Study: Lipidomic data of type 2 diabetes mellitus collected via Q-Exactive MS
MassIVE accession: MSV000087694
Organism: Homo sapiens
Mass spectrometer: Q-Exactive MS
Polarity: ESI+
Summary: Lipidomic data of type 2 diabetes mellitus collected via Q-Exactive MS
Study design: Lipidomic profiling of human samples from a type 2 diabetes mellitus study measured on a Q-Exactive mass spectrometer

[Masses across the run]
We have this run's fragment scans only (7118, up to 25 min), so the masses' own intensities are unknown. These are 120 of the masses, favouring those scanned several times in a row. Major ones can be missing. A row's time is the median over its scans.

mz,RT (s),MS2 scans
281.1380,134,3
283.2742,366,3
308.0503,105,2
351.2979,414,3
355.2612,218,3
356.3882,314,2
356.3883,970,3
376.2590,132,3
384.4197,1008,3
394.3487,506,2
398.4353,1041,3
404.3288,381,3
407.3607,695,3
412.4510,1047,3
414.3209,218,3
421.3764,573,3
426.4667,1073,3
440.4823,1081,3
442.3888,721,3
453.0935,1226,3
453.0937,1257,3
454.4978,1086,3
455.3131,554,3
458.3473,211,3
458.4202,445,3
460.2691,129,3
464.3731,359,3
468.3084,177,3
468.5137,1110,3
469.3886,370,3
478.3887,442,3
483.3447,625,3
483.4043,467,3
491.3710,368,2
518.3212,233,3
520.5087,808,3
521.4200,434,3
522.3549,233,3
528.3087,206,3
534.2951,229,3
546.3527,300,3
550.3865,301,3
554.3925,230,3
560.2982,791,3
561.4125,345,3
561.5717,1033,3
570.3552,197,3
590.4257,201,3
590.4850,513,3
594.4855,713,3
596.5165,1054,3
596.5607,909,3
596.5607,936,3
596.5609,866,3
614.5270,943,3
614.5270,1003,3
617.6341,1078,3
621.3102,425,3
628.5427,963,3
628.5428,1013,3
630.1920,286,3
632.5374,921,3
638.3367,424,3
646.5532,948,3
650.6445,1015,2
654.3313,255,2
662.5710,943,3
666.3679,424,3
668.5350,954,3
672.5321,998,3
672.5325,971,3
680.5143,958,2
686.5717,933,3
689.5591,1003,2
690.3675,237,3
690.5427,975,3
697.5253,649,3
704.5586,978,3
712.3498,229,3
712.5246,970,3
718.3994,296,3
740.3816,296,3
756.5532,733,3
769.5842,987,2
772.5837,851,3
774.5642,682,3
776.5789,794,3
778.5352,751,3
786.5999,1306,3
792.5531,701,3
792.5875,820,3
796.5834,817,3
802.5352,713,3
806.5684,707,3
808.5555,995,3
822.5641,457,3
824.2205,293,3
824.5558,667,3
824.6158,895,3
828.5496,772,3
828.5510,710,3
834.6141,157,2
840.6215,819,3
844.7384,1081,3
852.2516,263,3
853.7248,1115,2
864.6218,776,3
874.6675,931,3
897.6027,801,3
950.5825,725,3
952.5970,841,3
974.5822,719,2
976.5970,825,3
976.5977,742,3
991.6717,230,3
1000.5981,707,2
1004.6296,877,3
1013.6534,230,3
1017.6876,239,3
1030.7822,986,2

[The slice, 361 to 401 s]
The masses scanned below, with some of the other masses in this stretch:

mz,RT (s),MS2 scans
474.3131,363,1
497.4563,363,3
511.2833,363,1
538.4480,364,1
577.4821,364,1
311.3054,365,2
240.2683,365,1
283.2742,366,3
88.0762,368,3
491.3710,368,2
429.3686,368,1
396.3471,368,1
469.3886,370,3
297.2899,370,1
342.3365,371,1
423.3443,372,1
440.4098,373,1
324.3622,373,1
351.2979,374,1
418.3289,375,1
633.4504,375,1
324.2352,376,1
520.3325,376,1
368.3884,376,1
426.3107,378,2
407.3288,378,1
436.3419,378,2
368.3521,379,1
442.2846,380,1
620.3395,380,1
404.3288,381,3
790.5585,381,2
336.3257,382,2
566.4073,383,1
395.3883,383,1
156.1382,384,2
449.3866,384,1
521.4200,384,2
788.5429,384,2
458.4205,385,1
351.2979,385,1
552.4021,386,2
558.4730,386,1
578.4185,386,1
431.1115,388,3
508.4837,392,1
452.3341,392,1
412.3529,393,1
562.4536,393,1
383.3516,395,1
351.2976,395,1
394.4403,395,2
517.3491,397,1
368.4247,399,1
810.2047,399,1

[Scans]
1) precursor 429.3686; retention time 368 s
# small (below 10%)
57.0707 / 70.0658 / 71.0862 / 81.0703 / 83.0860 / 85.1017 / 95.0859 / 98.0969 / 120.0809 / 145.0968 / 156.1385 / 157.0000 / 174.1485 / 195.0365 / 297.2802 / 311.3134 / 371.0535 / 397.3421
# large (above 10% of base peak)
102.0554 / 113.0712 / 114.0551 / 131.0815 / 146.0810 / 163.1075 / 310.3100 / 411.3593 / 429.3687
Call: Tentative composition C24H49N2O4+.
Peak formulas, by exact mass: m/z 70.0658 C4H8N+; m/z 102.0554 C4H8NO2+; m/z 113.0712 C5H9N2O+; m/z 114.0551 C5H8NO2+; m/z 131.0815 C5H11N2O2+; m/z 145.0968 C6H13N2O2+; m/z 146.0810 C6H12NO3+; m/z 163.1075 C6H15N2O3+; m/z 174.1485 C9H20NO2+; m/z 411.3593 C24H47N2O3+ loss of H2O; m/z 429.3687 C24H49N2O4+ precursor

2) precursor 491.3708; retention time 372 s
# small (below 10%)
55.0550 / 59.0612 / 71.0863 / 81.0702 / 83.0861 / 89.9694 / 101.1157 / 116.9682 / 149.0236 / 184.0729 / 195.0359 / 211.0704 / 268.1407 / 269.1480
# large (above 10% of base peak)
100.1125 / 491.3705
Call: Tentative composition C28H52NaO5+. This ion alone may not settle the call.

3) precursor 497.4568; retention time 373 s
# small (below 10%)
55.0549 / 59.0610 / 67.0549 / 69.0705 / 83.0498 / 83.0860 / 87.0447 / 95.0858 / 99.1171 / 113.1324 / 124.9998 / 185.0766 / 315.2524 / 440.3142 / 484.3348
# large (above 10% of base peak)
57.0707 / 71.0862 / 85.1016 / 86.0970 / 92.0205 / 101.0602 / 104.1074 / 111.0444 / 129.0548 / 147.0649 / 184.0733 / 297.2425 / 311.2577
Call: Small ions: 129.0548 C6H9O3+, 113.1324 C8H17+, 111.0444 C6H7O2+, 104.1074 C5H14NO+, 101.0602 C5H9O2+, 99.1171 C7H15+, 95.0858 C7H11+, 87.0447 C4H7O2+, 86.0970 C5H12N+, 85.1016 C6H13+, 83.0860 C6H11+, 83.0498 C5H7O+, 71.0862 C5H11+, 69.0705 C5H9+, 67.0549 C5H7+, 59.0610 C2H7N2+. Often a marker: 104.1074 (choline); isomers are possible. Formula: undetermined. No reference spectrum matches.

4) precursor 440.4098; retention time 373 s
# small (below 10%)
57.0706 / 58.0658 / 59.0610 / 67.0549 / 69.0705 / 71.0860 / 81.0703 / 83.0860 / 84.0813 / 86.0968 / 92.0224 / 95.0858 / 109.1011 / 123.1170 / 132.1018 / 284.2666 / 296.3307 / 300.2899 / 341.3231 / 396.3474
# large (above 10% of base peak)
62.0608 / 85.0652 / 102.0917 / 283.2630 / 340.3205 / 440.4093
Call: Likely formula C27H53NO3 ([M+H]+, ion C27H54NO3+). Class: Fatty Acyls.
Possible structures for C27H53NO3 [M+H]+ (probability): CCCCCCCCCCCCCCCC(=O)OCCN1C(C)(C)CC(O)CC1(C)C (in silico) (20%); none of these (80%)
Peak formulas, by exact mass: m/z 57.0706 C4H9+; m/z 58.0658 C3H8N+; m/z 62.0608 C2H8NO+; m/z 71.0860 C5H11+; m/z 81.0703 C6H9+; m/z 83.0860 C6H11+; m/z 84.0813 C5H10N+; m/z 85.0652 C5H9O+; m/z 86.0968 C5H12N+; m/z 95.0858 C7H11+; m/z 102.0917 C5H12NO+; m/z 123.1170 C9H15+; m/z 132.1018 C6H14NO2+; m/z 283.2630 C18H35O2+; m/z 300.2899 C18H38NO2+; m/z 396.3474 C24H46NO3+ loss of C3H8; m/z 440.4093 C27H54NO3+ precursor

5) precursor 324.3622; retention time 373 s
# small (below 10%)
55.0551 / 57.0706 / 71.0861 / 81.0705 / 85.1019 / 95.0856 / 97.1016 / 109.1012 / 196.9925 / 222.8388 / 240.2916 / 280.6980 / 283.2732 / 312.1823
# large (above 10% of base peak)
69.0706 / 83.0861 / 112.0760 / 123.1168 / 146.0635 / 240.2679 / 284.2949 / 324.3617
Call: Ion formula C22H46N+; adduct and structure open.

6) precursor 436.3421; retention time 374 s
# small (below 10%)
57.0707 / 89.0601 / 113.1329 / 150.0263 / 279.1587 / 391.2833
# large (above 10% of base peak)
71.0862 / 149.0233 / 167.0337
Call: Likely formula C26H42O4 ([M+NH4]+, ion C26H46NO4+). Class: Benzene and substituted derivatives.
Possible structures for C26H42O4 [M+NH4]+ (probability): Dinonyl phthalate, CCCCCCCCCOC(=O)c1ccccc1C(=O)OCCCCCCCCC (11%); Octyl decyl phthalate, CCCCCCCCCCOC(=O)c1ccccc1C(=O)OCCCCCCCC (5%); 1-O-heptyl 2-O-undecyl benzene-1,2-dicarboxylate, CCCCCCCCCCCOC(=O)c1ccccc1C(=O)OCCCCCCC (4%); bis(2-ethylheptyl) benzene-1,2-dicarboxylate, CCCCCC(CC)COC(=O)c1ccccc1C(=O)OCC(CC)CCCCC (3%); none of these (77%)
Peak formulas, by exact mass: m/z 57.0707 C4H9+; m/z 71.0862 C5H11+; m/z 149.0233 C8H5O3+; m/z 167.0337 C8H7O4+

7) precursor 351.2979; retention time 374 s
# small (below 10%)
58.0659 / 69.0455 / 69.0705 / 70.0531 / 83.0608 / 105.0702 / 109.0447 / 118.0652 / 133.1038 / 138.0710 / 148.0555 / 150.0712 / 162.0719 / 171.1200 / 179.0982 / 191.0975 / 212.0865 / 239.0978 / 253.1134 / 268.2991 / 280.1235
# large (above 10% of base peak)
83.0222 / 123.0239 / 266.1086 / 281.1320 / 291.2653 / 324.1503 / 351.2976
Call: Small ions: 105.0702 C8H9+, 83.0608 C4H7N2+. Formula: undetermined. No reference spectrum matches.

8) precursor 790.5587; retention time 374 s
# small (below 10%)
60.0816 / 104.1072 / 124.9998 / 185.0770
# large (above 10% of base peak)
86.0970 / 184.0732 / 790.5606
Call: A weak lead: PC 34:2;O2, C42H80NO10P, [M+H]+.
Peak formulas, by exact mass: m/z 86.0970 C5H12N+; m/z 124.9998 C2H6O4P+; m/z 184.0732 C5H15NO4P+; m/z 790.5606 C42H81NO10P+ precursor

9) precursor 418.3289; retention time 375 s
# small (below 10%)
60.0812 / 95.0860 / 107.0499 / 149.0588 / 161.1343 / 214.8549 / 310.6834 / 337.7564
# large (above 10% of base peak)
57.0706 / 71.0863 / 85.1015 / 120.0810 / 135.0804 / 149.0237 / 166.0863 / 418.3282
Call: Likely formula C24H45NO3 ([M+Na]+, ion C24H45NNaO3+). Class: Carboxylic acids and derivatives. This ion alone may not settle the call.
Peak formulas, by exact mass: m/z 57.0706 C4H9+; m/z 60.0812 C3H10N+; m/z 71.0863 C5H11+; m/z 85.1015 C6H13+; m/z 95.0860 C7H11+; m/z 107.0499 C7H7O+; m/z 120.0810 C8H10N+; m/z 135.0804 C9H11O+; m/z 166.0863 C9H12NO2+; m/z 418.3282 C24H45NNaO3+ precursor

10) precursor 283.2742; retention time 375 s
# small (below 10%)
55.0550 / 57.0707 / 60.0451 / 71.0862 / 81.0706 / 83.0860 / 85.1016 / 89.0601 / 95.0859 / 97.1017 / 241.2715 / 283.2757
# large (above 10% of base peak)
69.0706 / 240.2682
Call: Likely formula C17H34N2O ([M+H]+, ion C17H35N2O+).

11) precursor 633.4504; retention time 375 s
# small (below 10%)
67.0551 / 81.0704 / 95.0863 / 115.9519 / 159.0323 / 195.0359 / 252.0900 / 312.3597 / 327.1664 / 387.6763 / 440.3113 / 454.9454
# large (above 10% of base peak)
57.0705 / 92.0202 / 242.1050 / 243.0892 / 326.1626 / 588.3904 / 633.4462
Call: Small ions: 81.0704 C6H9+, 57.0705 C4H9+. Formula: undetermined. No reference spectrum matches.

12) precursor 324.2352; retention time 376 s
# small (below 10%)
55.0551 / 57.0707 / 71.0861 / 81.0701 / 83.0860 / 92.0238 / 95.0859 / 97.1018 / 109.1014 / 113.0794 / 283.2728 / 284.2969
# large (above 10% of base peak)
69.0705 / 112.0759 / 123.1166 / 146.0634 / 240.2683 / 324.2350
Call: Tentative composition C19H34NOS+.
Peak formulas, by exact mass: m/z 69.0705 C5H9+; m/z 83.0860 C6H11+; m/z 95.0859 C7H11+; m/z 112.0759 C6H10NO+; m/z 123.1166 C9H15+; m/z 146.0634 C6H12NOS+; m/z 324.2350 C19H34NOS+ precursor

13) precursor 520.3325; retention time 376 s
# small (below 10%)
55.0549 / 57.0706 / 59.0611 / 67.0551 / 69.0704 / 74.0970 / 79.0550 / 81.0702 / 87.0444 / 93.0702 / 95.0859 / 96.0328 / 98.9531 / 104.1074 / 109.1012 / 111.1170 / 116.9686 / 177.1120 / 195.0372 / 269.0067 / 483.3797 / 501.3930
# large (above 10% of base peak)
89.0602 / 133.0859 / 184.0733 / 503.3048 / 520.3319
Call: [M+NH4]+ of C22H46O12; probably undecaethylene glycol, OCCOCCOCCOCCOCCOCCOCCOCCOCCOCCOCCO or a near isomer. Class: Organooxygen compounds.
Possible structures for C22H46O12 [M+NH4]+ (probability): undecaethylene glycol, OCCOCCOCCOCCOCCOCCOCCOCCOCCOCCOCCO (36%); none of these (64%)
Peak formulas, by exact mass: m/z 55.0549 C4H7+; m/z 57.0706 C4H9+; m/z 67.0551 C5H7+; m/z 69.0704 C5H9+; m/z 81.0702 C6H9+; m/z 87.0444 C4H7O2+; m/z 89.0602 C4H9O2+; m/z 93.0702 C7H9+; m/z 95.0859 C7H11+; m/z 109.1012 C8H13+; m/z 111.1170 C8H15+; m/z 133.0859 C6H13O3+; m/z 177.1120 C8H17O4+; m/z 520.3319 C22H50NO12+ precursor

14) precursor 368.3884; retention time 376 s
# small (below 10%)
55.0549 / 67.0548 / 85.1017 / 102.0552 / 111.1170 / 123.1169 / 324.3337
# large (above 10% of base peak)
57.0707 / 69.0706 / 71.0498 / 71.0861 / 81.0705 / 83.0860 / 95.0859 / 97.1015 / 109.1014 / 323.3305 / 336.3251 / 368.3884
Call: Ion formula C24H50NO+; adduct and structure open.
Peak formulas, by exact mass: m/z 55.0549 C4H7+; m/z 57.0707 C4H9+; m/z 67.0548 C5H7+; m/z 69.0706 C5H9+; m/z 71.0498 C4H7O+; m/z 71.0861 C5H11+; m/z 81.0705 C6H9+; m/z 83.0860 C6H11+; m/z 85.1017 C6H13+; m/z 95.0859 C7H11+; m/z 97.1015 C7H13+; m/z 109.1014 C8H13+; m/z 111.1170 C8H15+; m/z 123.1169 C9H15+; m/z 368.3884 C24H50NO+ precursor

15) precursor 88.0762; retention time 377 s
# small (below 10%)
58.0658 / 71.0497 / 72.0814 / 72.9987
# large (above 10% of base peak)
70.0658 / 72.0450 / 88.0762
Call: Likely formula C4H9NO ([M+H]+, ion C4H10NO+).
Peak formulas, by exact mass: m/z 70.0658 C4H8N+ loss of H2O; m/z 72.0450 C3H6NO+ loss of CH4; m/z 88.0762 C4H10NO+ precursor

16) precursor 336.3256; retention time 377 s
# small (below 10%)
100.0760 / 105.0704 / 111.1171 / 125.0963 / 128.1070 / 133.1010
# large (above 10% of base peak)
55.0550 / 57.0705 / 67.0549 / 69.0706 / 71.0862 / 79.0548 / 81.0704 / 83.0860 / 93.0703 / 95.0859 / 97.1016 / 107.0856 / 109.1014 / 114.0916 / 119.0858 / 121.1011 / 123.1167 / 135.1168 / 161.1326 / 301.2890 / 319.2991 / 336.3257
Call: A weak lead: FA 22:2 amide, C22H41NO, [M+H]+.
Peak formulas, by exact mass: m/z 55.0550 C4H7+; m/z 57.0705 C4H9+; m/z 67.0549 C5H7+; m/z 69.0706 C5H9+; m/z 71.0862 C5H11+; m/z 79.0548 C6H7+; m/z 81.0704 C6H9+; m/z 83.0860 C6H11+; m/z 93.0703 C7H9+; m/z 95.0859 C7H11+; m/z 97.1016 C7H13+; m/z 100.0760 C5H10NO+; m/z 105.0704 C8H9+; m/z 107.0856 C8H11+; m/z 109.1014 C8H13+; m/z 111.1171 C8H15+; m/z 114.0916 C6H12NO+; m/z 119.0858 C9H11+; m/z 121.1011 C9H13+; m/z 123.1167 C9H15+; m/z 125.0963 C8H13O+; m/z 128.1070 C7H14NO+; m/z 133.1010 C10H13+; m/z 135.1168 C10H15+; m/z 161.1326 C12H17+; m/z 301.2890 C22H37+ loss of H2O + NH3; m/z 336.3257 C22H42NO+ precursor

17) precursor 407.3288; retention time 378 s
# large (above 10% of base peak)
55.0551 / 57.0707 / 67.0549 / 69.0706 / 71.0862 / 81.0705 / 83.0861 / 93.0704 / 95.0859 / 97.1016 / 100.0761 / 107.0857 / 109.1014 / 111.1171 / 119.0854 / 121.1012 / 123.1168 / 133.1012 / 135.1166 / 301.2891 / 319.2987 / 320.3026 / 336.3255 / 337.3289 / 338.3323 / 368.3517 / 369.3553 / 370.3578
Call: Small ions: 133.1012 C10H13+, 123.1168 C9H15+, 121.1012 C9H13+, 119.0854 C9H11+, 111.1171 C8H15+, 109.1014 C8H13+, 107.0857 C8H11+, 100.0761 C5H10NO+, 97.1016 C7H13+, 95.0859 C7H11+, 93.0704 C7H9+, 83.0861 C6H11+, 81.0705 C6H9+, 71.0862 C5H11+, 69.0706 C5H9+, 67.0549 C5H7+. Formula: undetermined. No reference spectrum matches.

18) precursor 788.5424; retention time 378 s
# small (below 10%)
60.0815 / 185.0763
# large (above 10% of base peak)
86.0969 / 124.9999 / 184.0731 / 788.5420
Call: Probably PS 36:2, C42H78NO10P, as [M+H]+.
Peak formulas, by exact mass: m/z 86.0969 C5H12N+; m/z 124.9999 C2H6O4P+; m/z 184.0731 C5H15NO4P+; m/z 788.5420 C42H79NO10P+ precursor

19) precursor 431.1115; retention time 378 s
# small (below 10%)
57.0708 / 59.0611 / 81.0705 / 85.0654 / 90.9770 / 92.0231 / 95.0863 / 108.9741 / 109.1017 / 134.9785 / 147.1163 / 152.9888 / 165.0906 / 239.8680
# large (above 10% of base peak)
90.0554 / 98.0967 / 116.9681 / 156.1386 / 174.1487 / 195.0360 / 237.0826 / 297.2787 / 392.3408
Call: Small ions: 156.1386 C9H18NO+, 98.0967 C6H12N+, 90.0554 C3H8NO2+, 81.0705 C6H9+. Formula: undetermined. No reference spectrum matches.

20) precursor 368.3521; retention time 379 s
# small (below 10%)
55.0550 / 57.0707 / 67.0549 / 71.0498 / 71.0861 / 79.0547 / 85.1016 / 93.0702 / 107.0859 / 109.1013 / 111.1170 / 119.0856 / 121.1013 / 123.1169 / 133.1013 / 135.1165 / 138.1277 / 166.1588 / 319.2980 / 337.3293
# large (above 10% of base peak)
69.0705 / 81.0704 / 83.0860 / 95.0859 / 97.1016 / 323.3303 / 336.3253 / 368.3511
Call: Small ions: 138.1277 C9H16N+, 133.1013 C10H13+, 123.1169 C9H15+, 121.1013 C9H13+, 119.0856 C9H11+, 111.1170 C8H15+, 109.1013 C8H13+, 107.0859 C8H11+, 97.1016 C7H13+, 95.0859 C7H11+, 93.0702 C7H9+, 85.1016 C6H13+, 83.0860 C6H11+, 81.0704 C6H9+, 79.0547 C6H7+, 71.0861 C5H11+, 71.0498 C4H7O+, 69.0705 C5H9+, 67.0549 C5H7+. Formula: undetermined. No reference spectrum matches.

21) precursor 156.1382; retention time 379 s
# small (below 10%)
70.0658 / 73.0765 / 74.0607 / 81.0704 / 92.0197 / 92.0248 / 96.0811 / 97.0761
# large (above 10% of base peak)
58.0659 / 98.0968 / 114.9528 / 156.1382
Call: Tentatively Triacetonamine, CC1(C)CC(=O)CC(C)(C)N1 (C9H17NO, [M+H]+).
Possible structures for C9H17NO [M+H]+ (probability): Triacetonamine, CC1(C)CC(=O)CC(C)(C)N1 (66%); none of these (34%)
Peak formulas, by exact mass: m/z 58.0659 C3H8N+ loss of C6H10O; m/z 74.0607 C3H8NO+ loss of C6H10; m/z 96.0811 C6H10N+ loss of C3H8O; m/z 98.0968 C6H12N+ loss of C3H6O; m/z 156.1382 C9H18NO+ precursor

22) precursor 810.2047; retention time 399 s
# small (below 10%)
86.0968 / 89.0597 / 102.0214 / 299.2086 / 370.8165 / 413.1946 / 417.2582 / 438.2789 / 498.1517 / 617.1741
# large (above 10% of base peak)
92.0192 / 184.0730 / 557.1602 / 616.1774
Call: Small ions: 89.0597 C4H9O2+, 86.0968 C5H12N+. Formula: undetermined. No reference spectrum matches.

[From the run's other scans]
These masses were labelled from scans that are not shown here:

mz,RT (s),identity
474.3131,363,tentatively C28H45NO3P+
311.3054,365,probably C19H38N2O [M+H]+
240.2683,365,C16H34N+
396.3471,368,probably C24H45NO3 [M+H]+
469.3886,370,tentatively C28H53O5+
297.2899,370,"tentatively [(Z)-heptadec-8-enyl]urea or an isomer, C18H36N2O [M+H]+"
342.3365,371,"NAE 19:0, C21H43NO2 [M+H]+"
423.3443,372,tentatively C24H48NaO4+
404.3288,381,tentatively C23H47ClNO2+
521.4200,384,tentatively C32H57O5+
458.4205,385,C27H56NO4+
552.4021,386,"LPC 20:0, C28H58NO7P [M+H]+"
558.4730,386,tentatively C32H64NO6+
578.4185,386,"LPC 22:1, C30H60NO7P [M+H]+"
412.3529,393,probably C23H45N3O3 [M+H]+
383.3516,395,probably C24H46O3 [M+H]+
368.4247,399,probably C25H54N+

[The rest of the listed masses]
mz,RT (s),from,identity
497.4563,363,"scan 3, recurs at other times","unlabelled (perhaps background, or a peak's tail)"
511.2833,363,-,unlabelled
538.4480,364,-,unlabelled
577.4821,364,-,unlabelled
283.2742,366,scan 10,probably C17H34N2O [M+H]+
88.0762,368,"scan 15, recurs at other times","probably C4H9NO [M+H]+ (perhaps background, or a peak's tail)"
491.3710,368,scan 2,tentatively C28H52NaO5+
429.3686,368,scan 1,tentatively C24H49N2O4+
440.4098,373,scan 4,probably C27H53NO3 [M+H]+
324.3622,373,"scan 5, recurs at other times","probably C22H46N+ (perhaps background, or a peak's tail)"
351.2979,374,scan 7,unlabelled
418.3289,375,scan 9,probably C24H45NO3 [M+Na]+
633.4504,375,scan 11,unlabelled
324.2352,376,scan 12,tentatively C19H34NOS+
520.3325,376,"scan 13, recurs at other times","likely undecaethylene glycol or an isomer, C22H46O12 [M+NH4]+, usually a lab contaminant (perhaps background, or a peak's tail)"
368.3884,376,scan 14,C24H50NO+
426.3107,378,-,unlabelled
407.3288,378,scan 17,unlabelled
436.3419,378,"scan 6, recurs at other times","probably C26H42O4 [M+NH4]+ (perhaps background, or a peak's tail)"
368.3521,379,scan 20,unlabelled
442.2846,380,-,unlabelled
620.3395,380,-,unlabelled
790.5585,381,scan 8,"tentatively PC 34:2;O2, C42H80NO10P [M+H]+"
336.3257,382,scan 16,"tentatively FA 22:2 amide, C22H41NO [M+H]+, usually a lab contaminant"
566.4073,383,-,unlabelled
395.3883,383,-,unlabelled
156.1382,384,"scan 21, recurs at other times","tentatively Triacetonamine, C9H17NO [M+H]+, usually a lab contaminant (perhaps background, or a peak's tail)"
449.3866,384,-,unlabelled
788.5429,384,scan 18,"likely PS 36:2, C42H78NO10P [M+H]+"
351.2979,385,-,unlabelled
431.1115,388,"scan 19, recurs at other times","unlabelled (perhaps background, or a peak's tail)"
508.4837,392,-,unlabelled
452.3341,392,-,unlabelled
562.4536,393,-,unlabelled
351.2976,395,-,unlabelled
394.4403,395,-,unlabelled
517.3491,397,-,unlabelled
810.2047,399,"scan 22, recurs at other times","unlabelled (perhaps background, or a peak's tail)"